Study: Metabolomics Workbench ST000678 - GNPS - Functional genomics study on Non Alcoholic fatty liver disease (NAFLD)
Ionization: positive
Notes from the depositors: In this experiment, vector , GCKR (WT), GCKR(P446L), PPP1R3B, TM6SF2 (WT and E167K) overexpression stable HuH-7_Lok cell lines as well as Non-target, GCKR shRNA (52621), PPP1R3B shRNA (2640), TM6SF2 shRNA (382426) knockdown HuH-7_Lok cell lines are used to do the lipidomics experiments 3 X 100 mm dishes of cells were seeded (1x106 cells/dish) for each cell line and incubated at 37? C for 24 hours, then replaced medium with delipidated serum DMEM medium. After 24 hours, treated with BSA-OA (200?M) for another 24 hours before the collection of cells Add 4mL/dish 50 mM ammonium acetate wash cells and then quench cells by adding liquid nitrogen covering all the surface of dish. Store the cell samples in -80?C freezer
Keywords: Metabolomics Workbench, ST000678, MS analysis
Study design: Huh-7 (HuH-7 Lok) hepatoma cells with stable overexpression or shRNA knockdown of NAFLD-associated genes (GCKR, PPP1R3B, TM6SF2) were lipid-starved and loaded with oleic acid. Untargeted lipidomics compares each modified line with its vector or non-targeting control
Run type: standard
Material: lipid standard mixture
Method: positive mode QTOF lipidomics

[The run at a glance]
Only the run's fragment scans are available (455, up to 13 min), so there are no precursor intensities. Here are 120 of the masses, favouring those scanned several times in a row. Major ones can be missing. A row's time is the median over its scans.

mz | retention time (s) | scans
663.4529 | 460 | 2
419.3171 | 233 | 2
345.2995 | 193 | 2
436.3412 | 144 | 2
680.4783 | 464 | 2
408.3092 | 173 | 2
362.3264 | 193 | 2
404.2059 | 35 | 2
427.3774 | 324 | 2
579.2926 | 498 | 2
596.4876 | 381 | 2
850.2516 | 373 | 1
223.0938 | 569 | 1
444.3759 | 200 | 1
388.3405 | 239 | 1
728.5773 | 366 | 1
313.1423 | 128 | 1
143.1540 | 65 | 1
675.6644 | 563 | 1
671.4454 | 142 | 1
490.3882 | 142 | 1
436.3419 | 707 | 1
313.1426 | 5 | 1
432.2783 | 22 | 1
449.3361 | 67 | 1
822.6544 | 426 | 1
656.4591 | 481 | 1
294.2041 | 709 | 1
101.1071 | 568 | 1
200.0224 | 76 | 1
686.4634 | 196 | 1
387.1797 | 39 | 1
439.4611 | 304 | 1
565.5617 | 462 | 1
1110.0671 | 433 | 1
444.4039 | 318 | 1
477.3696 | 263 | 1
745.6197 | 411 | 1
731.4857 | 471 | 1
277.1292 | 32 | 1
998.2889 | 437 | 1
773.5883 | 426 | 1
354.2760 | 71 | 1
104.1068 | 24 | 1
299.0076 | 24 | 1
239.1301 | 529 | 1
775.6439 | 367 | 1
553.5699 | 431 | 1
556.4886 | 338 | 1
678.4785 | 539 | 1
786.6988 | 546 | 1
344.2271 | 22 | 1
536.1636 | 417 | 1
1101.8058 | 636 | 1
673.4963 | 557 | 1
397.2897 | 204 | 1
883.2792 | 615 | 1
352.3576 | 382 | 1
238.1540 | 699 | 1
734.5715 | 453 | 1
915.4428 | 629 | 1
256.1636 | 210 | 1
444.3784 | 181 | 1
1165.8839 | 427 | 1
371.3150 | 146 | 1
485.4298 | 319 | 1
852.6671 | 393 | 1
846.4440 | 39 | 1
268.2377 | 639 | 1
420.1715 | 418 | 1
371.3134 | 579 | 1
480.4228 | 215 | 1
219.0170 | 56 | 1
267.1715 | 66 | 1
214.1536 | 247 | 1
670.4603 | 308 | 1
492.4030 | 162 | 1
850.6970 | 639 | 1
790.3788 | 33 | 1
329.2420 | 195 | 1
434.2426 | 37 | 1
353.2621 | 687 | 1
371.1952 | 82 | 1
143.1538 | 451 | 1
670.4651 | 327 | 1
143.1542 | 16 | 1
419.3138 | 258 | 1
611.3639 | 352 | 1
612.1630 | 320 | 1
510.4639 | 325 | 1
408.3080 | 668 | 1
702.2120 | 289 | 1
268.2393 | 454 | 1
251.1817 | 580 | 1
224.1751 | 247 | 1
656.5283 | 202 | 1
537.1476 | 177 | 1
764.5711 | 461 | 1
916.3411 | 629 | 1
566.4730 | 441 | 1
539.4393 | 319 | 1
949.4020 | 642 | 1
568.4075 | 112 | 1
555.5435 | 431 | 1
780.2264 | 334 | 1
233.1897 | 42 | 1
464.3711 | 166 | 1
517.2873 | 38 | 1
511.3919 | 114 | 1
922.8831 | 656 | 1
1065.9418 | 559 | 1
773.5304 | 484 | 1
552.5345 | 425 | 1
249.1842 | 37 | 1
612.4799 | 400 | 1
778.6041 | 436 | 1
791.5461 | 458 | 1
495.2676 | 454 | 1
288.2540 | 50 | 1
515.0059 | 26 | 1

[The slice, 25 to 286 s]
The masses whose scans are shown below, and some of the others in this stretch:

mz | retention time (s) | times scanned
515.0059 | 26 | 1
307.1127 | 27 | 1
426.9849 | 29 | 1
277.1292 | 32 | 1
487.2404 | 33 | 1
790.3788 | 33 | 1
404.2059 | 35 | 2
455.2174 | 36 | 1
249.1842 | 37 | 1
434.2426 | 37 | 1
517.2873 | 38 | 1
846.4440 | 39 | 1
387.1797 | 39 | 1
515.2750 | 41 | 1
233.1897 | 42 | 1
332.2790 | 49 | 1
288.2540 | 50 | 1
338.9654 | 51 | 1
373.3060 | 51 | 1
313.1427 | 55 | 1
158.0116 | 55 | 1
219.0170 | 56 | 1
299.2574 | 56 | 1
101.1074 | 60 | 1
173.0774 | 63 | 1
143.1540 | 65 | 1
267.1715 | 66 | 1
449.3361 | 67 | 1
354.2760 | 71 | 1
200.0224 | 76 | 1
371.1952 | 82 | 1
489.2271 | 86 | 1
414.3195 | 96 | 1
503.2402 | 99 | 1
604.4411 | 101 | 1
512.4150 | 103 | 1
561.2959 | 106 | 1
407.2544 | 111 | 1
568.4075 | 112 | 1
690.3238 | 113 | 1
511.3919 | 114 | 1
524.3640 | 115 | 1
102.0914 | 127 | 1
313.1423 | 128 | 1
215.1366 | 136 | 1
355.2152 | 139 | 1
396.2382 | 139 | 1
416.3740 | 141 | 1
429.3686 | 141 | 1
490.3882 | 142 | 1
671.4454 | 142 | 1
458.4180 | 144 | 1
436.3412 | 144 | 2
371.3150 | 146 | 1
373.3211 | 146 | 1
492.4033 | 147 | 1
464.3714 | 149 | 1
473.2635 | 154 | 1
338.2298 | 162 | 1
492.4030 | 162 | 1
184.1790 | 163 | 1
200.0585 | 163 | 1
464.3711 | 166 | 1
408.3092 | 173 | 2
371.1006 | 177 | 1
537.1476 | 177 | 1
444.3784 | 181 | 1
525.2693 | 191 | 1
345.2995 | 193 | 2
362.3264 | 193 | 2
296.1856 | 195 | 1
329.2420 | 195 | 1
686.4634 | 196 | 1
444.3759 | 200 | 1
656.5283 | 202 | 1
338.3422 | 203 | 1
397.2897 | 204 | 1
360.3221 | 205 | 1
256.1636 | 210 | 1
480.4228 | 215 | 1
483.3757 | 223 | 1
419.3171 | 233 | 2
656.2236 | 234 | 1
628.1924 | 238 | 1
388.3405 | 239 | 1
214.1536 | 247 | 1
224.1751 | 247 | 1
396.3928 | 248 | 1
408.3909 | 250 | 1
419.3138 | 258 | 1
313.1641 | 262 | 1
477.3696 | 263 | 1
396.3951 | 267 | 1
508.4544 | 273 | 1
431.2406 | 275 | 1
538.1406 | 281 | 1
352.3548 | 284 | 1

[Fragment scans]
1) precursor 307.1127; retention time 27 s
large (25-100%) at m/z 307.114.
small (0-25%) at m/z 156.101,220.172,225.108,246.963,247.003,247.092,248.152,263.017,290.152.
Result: Losses from the precursor: C2H4O2 to 247.092.

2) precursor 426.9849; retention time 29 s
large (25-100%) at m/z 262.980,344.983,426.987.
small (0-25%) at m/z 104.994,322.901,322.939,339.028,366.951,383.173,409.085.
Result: Likely inorganic or metal-containing ion.

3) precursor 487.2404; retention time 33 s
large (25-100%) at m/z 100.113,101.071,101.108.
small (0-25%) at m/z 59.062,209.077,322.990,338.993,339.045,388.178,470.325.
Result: By mass alone: 101.108 C5H13N2+, 101.071 C4H9N2O+, 100.113 C6H14N+, 59.062 C2H7N2+.

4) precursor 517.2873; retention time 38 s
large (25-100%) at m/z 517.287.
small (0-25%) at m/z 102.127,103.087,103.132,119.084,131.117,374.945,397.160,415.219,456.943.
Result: By mass alone: 103.087 C4H11N2O+, 102.127 C6H16N+.

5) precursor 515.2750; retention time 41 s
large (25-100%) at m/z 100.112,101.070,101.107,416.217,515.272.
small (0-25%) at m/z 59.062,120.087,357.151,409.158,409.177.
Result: By mass alone: 101.107 C5H13N2+, 101.070 C4H9N2O+, 100.112 C6H14N+.

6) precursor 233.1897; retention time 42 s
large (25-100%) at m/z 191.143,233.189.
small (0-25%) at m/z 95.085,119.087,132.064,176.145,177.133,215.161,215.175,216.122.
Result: Ion formula probably C16H25O+.
Peaks:
95.085: C7H11+
191.143: C13H19O+ (loss of C3H6)
233.189: C16H25O+ precursor
Candidates for C16H24O [M+H]+, with the chance of each:
0.04 C=CCC1(C=O)CCC=C(CCC(C)=CC)C1
0.04 C=CCC1CC2(C)CC(C)OC23CC=CCC13
0.03 CC12CC3C(C(C1=O)C3(C)C)C1(CCCC1)C2
0.89 none of these

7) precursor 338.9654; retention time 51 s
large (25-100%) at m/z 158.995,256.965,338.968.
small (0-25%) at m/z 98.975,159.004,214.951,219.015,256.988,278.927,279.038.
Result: Likely inorganic or metal-containing ion.

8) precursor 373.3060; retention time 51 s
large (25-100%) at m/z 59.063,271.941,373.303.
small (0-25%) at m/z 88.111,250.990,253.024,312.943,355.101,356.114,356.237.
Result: Ion formula probably C20H41N2O4+. Another ion of the same compound would help confirm this.

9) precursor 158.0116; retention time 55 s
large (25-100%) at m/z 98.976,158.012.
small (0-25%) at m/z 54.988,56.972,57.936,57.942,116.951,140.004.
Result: Likely inorganic or metal-containing ion.

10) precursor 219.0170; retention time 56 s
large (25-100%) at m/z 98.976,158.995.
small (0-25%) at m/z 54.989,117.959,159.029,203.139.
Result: Likely metal adduct ion.

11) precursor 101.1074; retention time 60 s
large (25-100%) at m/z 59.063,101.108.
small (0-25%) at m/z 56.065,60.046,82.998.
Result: Ion C5H13N2+, likely [M+H]+ of C5H12N2; structure open.

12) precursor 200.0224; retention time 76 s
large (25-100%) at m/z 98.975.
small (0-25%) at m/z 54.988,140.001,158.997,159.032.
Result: Reads as calcium adduct ion (CaC6H10NO4+).

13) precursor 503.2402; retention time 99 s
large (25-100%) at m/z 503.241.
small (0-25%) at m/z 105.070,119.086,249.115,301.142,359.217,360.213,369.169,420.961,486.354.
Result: By mass alone: 119.086 C9H11+, 105.070 C8H9+.

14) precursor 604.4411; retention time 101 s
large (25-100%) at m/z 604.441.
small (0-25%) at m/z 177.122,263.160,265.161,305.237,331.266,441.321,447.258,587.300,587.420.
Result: Ion formula probably C32H62NO9+. The call may need more than this one scan.

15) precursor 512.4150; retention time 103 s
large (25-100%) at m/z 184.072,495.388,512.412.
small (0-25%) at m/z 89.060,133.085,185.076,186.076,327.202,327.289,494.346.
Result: Losses from the precursor: NH3 to 495.388. By mass alone: 89.060 C4H9O2+.

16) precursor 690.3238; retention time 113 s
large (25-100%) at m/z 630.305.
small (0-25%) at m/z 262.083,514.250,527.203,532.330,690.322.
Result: Tentative formulas, best first: C37H49NNaO10+ 0.18. Losses from the precursor: C2H4O2 to 630.305.

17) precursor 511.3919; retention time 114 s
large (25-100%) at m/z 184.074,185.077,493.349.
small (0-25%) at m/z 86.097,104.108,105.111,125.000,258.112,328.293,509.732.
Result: Ion C25H56N2O6P+, likely [M+NH4]+ of C25H52NO6P; structure open. Class: Glycerophospholipids.
Peaks:
86.097: C5H12N+
104.108: C5H14NO+
125.000: C2H6O4P+
184.074: C5H15NO4P+

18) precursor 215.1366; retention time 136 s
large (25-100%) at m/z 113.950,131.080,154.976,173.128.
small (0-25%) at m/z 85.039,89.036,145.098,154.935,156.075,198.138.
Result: By mass alone: 131.080 C5H11N2O2+, 85.039 C3H5N2O+.

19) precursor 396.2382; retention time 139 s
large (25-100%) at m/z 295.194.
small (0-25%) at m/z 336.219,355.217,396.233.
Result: Tentative formulas, best first: C18H38NO6S+ 0.10.

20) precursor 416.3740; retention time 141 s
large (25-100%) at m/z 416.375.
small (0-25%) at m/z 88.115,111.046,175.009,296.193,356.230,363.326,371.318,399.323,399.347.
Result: Losses from the precursor: NH3 to 399.347, C2H7N to 371.318.

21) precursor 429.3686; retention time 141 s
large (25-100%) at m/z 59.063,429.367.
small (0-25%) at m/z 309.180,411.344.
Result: Composition C24H49N2O4+; not identified further. Another ion of the same compound would help confirm this.

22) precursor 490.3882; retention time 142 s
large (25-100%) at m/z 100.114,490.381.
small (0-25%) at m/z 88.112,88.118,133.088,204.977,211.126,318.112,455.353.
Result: Losses from the precursor: H2O + NH3 to 455.353. By mass alone: 88.112 C5H14N+.

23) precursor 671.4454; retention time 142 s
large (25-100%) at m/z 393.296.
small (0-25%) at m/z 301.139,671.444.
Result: Ion formula probably C38H64NaO8+.
Peaks:
301.139: C16H22NaO4+
393.296: C22H42NaO4+
671.444: C38H64NaO8+ precursor

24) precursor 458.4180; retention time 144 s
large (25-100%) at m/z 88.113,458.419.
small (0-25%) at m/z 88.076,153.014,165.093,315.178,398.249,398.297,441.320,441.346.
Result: Tentative formulas, best first: C27H56NO4+ 0.30. By mass alone: 88.113 C5H14N+.

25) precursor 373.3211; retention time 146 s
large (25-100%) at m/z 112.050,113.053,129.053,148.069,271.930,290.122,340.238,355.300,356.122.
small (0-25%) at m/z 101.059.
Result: Ion formula probably C22H43O4+. What was isolated is the M+2 isotope of that ion.

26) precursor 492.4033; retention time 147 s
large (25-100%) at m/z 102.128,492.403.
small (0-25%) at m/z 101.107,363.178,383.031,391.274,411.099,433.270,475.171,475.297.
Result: Tentative formulas, best first: C30H54NO4+ 0.10. By mass alone: 102.128 C6H16N+.

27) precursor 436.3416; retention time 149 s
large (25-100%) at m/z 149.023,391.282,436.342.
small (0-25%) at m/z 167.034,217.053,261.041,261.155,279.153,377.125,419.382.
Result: Ion formula probably C26H46NO4+. The call may need more than this one scan.
Peaks:
149.023: C8H5O3+
167.034: C8H7O4+
391.282: C24H39O4+ (loss of C2H7N)
436.342: C26H46NO4+ precursor

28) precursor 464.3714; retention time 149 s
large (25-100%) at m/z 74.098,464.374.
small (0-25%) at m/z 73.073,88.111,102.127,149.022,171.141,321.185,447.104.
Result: By mass alone: 102.127 C6H16N+, 88.111 C5H14N+.

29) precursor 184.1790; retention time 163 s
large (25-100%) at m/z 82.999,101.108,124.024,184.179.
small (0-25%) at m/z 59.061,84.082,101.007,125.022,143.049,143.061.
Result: No confident match or formula.

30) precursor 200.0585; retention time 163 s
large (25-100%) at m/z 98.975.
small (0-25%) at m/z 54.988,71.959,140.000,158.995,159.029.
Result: Reads as calcium adduct ion (CaC7H14NO3+).

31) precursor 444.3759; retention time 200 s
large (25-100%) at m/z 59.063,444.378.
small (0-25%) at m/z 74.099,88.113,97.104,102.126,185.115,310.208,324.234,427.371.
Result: By mass alone: 102.126 C6H16N+, 88.113 C5H14N+.

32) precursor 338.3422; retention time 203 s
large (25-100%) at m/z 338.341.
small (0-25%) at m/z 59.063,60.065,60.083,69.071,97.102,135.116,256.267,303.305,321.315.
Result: Composition C22H44NO+; not identified further. Class: Fatty Acyls.
Peaks:
69.071: C5H9+
97.102: C7H13+
135.116: C10H15+
303.305: C22H39+ (loss of H2O + NH3)
321.315: C22H41O+ (loss of NH3)
338.341: C22H44NO+ precursor

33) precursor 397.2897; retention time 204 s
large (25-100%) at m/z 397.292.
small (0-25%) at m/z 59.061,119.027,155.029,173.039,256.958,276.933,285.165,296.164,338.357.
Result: By mass alone: 59.061 C2H7N2+.

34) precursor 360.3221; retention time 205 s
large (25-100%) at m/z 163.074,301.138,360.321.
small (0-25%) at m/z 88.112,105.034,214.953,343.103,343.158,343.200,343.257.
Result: Composition C22H43NNaO+; not identified further. Another ion of the same compound would help confirm this.

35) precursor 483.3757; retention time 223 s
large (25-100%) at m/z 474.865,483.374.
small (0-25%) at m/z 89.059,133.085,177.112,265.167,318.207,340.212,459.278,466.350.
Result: Losses from the precursor: NH3 to 466.350. By mass alone: 89.059 C4H9O2+.

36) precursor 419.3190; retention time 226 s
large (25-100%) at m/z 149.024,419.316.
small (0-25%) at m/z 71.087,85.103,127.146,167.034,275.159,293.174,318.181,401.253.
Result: Tentatively Diisononyl phthalate, CC(C)CCCCCCOC(=O)c1ccccc1C(=O)OCCCCCCC(C)C or a related isomer (C26H42O4, [M+H]+). A better scan would help confirm this.
Peaks:
149.024: C8H5O3+
167.034: C8H7O4+
293.174: C17H25O4+
419.316: C26H43O4+ precursor
Candidates for C26H42O4 [M+H]+, with the chance of each:
0.29 Diisononyl phthalate, CC(C)CCCCCCOC(=O)c1ccccc1C(=O)OCCCCCCC(C)C
0.06 Bis(3,5,5-trimethylhexyl) phthalate, CC(CCOC(=O)c1ccccc1C(=O)OCCC(C)CC(C)(C)C)CC(C)(C)C
0.03 Dinonyl phthalate, CCCCCCCCCOC(=O)c1ccccc1C(=O)OCCCCCCCCC
0.62 none of these

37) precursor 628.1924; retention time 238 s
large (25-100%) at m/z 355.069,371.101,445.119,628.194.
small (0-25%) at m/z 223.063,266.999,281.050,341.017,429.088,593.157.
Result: No confident match or formula.

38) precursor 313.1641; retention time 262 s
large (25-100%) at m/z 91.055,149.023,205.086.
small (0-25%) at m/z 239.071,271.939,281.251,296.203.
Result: Tentative formulas, best first: C17H21N4O2+ 0.11. By mass alone: 91.055 C7H7+.

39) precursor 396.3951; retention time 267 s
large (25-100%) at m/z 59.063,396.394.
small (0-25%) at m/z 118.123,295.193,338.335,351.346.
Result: Ion formula probably C24H50N3O+. Another ion of the same compound would help confirm this.

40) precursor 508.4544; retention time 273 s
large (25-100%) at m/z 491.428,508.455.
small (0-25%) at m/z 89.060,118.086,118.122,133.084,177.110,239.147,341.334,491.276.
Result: Ion C28H62NO6+, likely [M+NH4]+ of C28H58O6; structure open. A better scan would help confirm this.
Peaks:
239.147: C10H23O6+
491.428: C28H59O6+ (loss of NH3)
508.455: C28H62NO6+ precursor
Candidates for C28H58O6 [M+NH4]+, with the chance of each:
0.44 2-[2-[2-[2-(2-octadecoxyethoxy)ethoxy]ethoxy]ethoxy]ethanol, CCCCCCCCCCCCCCCCCCOCCOCCOCCOCCOCCO
0.56 none of these

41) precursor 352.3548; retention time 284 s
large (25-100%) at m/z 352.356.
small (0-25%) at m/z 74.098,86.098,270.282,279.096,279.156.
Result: Tentative formulas, best first: C23H46NO+ 0.38. By mass alone: 74.098 C4H12N+.

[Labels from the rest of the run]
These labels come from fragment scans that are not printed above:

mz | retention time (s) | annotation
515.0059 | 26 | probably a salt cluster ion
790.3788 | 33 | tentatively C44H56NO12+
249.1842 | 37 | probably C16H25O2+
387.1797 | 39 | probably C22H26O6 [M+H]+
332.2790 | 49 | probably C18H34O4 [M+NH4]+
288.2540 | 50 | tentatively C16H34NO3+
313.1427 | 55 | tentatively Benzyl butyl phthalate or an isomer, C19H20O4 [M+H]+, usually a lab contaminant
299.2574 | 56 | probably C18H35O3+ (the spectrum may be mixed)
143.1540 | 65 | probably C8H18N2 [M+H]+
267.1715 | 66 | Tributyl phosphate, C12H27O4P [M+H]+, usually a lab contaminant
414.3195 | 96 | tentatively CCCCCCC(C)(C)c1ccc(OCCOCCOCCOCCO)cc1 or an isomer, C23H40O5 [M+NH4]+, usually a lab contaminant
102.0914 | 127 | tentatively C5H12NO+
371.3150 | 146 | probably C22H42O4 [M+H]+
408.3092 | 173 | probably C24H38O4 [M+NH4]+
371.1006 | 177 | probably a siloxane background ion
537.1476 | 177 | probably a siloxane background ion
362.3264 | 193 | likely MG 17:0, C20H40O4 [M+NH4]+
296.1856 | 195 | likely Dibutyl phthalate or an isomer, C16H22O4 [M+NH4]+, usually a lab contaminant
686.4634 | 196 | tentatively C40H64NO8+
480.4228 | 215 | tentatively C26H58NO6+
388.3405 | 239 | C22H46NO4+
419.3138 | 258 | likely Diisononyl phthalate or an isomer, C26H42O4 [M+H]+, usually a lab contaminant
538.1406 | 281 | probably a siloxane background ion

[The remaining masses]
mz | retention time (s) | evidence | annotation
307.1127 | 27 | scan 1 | no label
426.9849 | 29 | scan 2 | probably an inorganic or metal-containing ion
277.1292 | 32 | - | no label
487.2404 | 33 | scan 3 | no label
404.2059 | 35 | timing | probably [M+NH4]+ of the molecule that gives 387.1797 (C22H26O6)
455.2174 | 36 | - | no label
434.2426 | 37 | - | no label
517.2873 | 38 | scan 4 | no label
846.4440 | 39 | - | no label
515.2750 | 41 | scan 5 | no label
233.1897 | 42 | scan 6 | tentatively C16H25O+
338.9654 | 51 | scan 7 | probably an inorganic or metal-containing ion
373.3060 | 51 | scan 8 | tentatively C20H41N2O4+
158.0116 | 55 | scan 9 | probably an inorganic or metal-containing ion
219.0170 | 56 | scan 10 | probably a metal adduct ion
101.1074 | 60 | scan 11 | probably C5H12N2 [M+H]+
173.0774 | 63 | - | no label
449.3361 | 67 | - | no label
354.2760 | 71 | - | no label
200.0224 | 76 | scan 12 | probably a calcium adduct ion
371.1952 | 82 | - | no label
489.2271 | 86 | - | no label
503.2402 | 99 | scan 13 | no label
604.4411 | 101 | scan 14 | tentatively C32H62NO9+
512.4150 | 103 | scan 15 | no label
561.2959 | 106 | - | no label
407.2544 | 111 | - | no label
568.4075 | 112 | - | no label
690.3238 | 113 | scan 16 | no label
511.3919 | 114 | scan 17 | probably C25H52NO6P [M+NH4]+
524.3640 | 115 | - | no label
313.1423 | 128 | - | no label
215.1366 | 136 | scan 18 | no label
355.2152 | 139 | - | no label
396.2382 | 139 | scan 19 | no label
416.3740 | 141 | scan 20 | no label
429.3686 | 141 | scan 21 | probably C24H49N2O4+
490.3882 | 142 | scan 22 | no label
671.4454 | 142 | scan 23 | tentatively C38H64NaO8+
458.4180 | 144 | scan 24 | no label
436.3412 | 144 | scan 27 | tentatively C26H46NO4+
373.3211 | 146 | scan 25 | perhaps an isotope peak of C22H43O4+
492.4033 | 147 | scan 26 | no label
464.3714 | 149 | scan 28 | no label
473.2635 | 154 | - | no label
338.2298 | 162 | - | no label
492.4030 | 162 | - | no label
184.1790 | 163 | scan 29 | no label
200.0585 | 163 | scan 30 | probably a calcium adduct ion
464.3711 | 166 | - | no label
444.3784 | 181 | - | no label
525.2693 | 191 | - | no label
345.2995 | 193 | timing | probably [M+H]+ of the molecule that gives 362.3264 (likely MG 17:0)
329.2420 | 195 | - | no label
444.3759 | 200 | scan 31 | no label
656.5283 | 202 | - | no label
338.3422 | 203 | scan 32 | C22H44NO+
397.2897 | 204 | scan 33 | no label
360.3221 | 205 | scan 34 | probably C22H43NNaO+
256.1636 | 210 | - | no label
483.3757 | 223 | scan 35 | no label
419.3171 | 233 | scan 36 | tentatively Diisononyl phthalate or an isomer, C26H42O4 [M+H]+, usually a lab contaminant
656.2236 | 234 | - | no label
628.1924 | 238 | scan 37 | no label
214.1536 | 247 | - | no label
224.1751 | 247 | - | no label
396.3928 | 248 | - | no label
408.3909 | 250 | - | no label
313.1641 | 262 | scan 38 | no label
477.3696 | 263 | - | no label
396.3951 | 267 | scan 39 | tentatively C24H50N3O+
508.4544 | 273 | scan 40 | probably C28H58O6 [M+NH4]+
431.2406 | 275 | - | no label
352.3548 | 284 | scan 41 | no label

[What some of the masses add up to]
- At 39 s, 2 masses probably come from one molecule, C22H26O6: 387.1797 [M+H]+ and 404.2059 [M+NH4]+.
- At 193 s, 2 masses probably come from one molecule, likely MG 17:0 (C20H40O4): 362.3264 [M+NH4]+ and 345.2995 [M+H]+.